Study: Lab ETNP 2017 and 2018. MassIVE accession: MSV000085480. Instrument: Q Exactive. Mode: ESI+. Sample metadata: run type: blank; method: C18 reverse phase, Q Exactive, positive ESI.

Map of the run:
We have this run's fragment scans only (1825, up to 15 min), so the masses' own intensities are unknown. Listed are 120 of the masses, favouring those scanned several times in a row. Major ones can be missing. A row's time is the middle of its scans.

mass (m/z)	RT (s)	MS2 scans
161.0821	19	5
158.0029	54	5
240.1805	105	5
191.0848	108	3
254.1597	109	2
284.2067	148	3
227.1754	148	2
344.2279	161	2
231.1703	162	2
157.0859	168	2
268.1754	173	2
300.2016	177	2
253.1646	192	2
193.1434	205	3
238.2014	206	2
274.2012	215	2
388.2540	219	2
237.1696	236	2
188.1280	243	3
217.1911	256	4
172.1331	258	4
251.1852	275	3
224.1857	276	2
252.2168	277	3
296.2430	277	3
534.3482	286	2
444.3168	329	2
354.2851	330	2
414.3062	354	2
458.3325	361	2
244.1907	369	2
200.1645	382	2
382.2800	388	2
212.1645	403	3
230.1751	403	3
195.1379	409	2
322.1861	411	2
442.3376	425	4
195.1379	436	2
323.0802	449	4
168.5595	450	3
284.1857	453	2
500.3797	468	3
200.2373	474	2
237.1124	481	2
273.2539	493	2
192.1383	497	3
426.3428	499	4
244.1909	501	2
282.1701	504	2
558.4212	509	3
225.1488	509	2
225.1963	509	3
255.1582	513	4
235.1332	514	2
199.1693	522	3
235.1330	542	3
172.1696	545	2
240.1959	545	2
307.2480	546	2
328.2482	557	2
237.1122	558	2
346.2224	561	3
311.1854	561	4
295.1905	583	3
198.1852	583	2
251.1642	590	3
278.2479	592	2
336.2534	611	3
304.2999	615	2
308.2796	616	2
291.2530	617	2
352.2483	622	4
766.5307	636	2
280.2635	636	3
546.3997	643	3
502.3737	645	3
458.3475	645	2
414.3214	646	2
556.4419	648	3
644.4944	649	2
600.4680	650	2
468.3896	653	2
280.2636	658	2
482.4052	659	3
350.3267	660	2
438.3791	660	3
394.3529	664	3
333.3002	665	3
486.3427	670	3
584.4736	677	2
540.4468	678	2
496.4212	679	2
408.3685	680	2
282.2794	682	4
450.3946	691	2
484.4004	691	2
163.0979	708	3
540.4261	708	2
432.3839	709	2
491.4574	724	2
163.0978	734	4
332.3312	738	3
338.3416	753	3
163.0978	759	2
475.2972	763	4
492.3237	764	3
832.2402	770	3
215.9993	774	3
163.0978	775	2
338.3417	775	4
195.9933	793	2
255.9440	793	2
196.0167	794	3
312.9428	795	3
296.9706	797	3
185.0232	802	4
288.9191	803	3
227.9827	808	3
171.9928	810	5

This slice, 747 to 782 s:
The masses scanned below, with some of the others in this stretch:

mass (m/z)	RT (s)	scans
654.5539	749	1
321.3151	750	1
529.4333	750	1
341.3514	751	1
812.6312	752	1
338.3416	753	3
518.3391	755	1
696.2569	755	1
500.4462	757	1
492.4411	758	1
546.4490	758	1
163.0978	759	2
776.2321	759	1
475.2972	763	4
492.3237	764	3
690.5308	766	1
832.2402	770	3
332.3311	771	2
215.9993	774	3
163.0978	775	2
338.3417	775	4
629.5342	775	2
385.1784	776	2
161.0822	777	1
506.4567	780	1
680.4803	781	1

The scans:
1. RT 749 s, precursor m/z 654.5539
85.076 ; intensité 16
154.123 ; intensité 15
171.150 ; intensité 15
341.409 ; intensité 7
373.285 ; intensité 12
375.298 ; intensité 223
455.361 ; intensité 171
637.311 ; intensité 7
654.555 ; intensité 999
Small ions: 154.123 C9H16NO+, 85.076 C4H9N2+.

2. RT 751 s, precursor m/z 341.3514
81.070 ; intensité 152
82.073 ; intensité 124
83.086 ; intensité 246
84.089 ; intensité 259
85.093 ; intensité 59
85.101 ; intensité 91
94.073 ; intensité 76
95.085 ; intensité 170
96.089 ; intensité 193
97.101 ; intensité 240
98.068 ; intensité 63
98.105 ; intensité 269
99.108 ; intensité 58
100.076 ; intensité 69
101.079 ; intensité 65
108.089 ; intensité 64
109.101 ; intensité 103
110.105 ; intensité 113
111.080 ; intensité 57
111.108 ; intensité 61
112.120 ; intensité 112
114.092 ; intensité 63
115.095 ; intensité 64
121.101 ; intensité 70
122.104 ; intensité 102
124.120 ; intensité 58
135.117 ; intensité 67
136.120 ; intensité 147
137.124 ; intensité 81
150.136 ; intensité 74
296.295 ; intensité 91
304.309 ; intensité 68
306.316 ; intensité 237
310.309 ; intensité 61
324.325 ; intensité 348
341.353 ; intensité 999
Neutral losses: NH3 to 324.325, CH5N to 310.309, H2O + NH3 to 306.316. Small ions: 135.117 C10H15+, 121.101 C9H13+, 114.092 C6H12NO+, 111.080 C7H11O+, 109.101 C8H13+, 100.076 C5H10NO+, 97.101 C7H13+, 95.085 C7H11+, 85.101 C6H13+, 83.086 C6H11+, 81.070 C6H9+.

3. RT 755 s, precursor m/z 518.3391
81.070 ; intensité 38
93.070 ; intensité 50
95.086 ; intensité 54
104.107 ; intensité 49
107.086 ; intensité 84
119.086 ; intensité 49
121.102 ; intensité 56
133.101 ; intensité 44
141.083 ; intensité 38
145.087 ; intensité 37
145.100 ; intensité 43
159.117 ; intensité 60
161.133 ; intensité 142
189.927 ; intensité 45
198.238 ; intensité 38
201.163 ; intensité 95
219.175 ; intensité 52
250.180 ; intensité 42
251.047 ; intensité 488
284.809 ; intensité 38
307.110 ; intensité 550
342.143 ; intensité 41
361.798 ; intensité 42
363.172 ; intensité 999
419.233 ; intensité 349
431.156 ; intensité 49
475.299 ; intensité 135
Tentative composition C30H49NO4P+. Estimated probability 0.70.
Annotated peaks: 93.070: C7H9+; 95.086: C7H11+; 104.107: C5H14NO+; 107.086: C8H11+; 119.086: C9H11+; 121.102: C9H13+; 133.101: C10H13+; 145.100: C11H13+; 159.117: C12H15+; 161.133: C12H17+; 201.163: C15H21+; 219.175: C15H23O+; 251.047: C12H12O4P+; 307.110: C16H20O4P+; 363.172: C20H28O4P+

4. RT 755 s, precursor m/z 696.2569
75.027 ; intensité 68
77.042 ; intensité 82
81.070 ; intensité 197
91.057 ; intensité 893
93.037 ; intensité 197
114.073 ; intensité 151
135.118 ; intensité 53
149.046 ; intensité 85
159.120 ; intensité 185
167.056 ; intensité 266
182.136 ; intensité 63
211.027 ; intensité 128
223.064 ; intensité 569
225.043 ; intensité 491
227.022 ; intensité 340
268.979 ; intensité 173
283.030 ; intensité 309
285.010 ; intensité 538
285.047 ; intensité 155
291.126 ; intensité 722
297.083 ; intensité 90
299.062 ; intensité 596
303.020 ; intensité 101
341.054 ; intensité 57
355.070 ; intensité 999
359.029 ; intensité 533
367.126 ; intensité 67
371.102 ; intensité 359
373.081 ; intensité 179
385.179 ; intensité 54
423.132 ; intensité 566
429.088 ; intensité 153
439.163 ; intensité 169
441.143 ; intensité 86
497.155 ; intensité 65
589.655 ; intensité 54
Likely siloxane background ion. Estimated probability 0.95.

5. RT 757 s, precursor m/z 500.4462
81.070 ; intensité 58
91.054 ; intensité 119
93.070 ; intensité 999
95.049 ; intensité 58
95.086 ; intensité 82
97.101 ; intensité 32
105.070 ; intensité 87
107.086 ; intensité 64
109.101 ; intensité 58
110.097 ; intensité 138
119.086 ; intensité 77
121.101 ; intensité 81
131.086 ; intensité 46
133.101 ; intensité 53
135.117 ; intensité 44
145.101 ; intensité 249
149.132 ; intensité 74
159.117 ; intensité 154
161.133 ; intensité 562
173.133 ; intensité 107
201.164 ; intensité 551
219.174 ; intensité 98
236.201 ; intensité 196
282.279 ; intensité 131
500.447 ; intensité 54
Ion formula C33H58NO2+; adduct and structure open. Estimated probability 0.91.
Annotated peaks: 81.070: C6H9+; 91.054: C7H7+; 93.070: C7H9+; 95.049: C6H7O+; 95.086: C7H11+; 105.070: C8H9+; 107.086: C8H11+; 109.101: C8H13+; 110.097: C7H12N+; 119.086: C9H11+; 121.101: C9H13+; 131.086: C10H11+; 133.101: C10H13+; 135.117: C10H15+; 145.101: C11H13+; 149.132: C11H17+; 159.117: C12H15+; 161.133: C12H17+; 173.133: C13H17+; 201.164: C15H21+; 219.174: C15H23O+; 236.201: C15H26NO+; 282.279: C18H36NO+; 500.447: C33H58NO2+ (precursor)

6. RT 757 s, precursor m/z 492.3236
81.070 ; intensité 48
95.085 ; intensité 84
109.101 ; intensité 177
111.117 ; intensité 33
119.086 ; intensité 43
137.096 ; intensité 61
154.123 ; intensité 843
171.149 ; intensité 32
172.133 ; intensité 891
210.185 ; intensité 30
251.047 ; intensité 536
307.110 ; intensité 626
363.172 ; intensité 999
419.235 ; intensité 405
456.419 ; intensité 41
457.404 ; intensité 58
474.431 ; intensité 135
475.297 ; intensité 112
Tentative composition C28H47NO4P+. Another ion of the same compound would help confirm this. Estimated probability 0.89.
Annotated peaks: 81.070: C6H9+; 95.085: C7H11+; 109.101: C8H13+; 119.086: C9H11+; 137.096: C9H13O+; 154.123: C9H16NO+; 251.047: C12H12O4P+; 307.110: C16H20O4P+; 363.172: C20H28O4P+; 419.235: C24H36O4P+; 475.297: C28H44O4P+

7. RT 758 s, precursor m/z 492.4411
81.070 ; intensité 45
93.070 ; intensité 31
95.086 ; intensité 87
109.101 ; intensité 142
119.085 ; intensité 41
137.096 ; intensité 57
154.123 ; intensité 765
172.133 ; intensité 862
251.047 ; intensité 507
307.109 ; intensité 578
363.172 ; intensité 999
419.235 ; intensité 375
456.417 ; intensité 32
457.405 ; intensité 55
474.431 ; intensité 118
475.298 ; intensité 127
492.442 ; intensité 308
Tentative composition C31H58NO3+. This scan alone may not settle the call.

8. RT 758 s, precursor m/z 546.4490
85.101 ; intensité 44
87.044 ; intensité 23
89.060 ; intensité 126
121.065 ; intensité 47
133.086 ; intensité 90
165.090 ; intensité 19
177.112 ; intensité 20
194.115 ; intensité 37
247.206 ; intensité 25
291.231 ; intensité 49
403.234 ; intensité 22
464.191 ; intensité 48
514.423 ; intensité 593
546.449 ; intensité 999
Neutral losses: CH4O to 514.423. Small ions: 133.086 C6H13O3+, 121.065 C8H9O+, 89.060 C4H9O2+, 85.101 C6H13+. Commonly read as 133.086 (polyethylene glycol unit), 89.060 (polyethylene glycol unit), though other structures fit.

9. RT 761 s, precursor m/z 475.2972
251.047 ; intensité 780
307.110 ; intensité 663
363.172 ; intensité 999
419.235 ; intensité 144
Ion C28H44O4P+, likely [M+H]+ of C28H43O4P; structure open. Estimated probability 0.99.
Annotated peaks: 251.047: C12H12O4P+; 307.110: C16H20O4P+; 363.172: C20H28O4P+; 419.235: C24H36O4P+
Candidates for C28H43O4P [M+H]+, with the chance of each: 0.41 bis(2,4-ditert-butylphenyl) hydrogen phosphate, CC(C)(C)c1ccc(OP(=O)(O)Oc2ccc(C(C)(C)C)cc2C(C)(C)C)c(C(C)(C)C)c1; 0.59 other

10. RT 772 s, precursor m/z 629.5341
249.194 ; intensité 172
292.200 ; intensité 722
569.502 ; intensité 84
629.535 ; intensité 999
Tentative composition C36H70N4NaO3+. Estimated probability 0.56.
Annotated peaks: 249.194: C13H26N2NaO+; 292.200: C14H27N3NaO2+; 569.502: C35H66N2NaO2+; 629.535: C36H70N4NaO3+ (precursor)

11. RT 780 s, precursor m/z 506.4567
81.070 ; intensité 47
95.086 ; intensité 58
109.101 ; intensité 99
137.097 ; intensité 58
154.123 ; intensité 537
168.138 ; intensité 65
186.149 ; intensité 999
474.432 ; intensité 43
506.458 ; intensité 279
Ion C32H60NO3+, likely [M+H]+ of C32H59NO3; structure open. Estimated probability 0.90.
Annotated peaks: 81.070: C6H9+; 95.086: C7H11+; 109.101: C8H13+; 137.097: C9H13O+; 154.123: C9H16NO+; 168.138: C10H18NO+; 186.149: C10H20NO2+; 474.432: C31H56NO2+; 506.458: C32H60NO3+ (precursor)
Candidates for C32H59NO3 [M+H]+, with the chance of each: 0.20 CCCCCCCCC=CCCCCCCCCCCCC(=O)NCC1(CC(=O)OC)CCCCC1 (in silico); 0.80 other

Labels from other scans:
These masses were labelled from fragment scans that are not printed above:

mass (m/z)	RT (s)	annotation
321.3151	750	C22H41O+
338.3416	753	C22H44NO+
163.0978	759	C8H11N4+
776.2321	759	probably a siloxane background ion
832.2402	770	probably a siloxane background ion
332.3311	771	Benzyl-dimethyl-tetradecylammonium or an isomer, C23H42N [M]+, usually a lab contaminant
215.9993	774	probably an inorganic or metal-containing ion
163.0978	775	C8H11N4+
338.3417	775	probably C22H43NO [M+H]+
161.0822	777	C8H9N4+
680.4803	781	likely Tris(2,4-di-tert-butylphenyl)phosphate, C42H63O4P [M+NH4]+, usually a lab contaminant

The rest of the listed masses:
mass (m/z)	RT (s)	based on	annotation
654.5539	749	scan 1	no label
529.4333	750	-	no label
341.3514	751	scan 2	no label
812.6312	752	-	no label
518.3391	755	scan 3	tentatively C30H49NO4P+
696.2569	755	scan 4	probably a siloxane background ion
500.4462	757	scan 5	C33H58NO2+
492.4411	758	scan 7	tentatively C31H58NO3+
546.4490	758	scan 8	no label
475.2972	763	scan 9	probably C28H43O4P [M+H]+
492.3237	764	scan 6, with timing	probably [M+NH4]+ of the molecule that gives 475.2972 (C28H43O4P)
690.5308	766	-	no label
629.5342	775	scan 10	tentatively C36H70N4NaO3+
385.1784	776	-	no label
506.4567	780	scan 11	probably C32H59NO3 [M+H]+

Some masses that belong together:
- At 763 s, 2 masses probably come from one molecule, C28H43O4P: 475.2972 [M+H]+ and 492.3237 [M+NH4]+.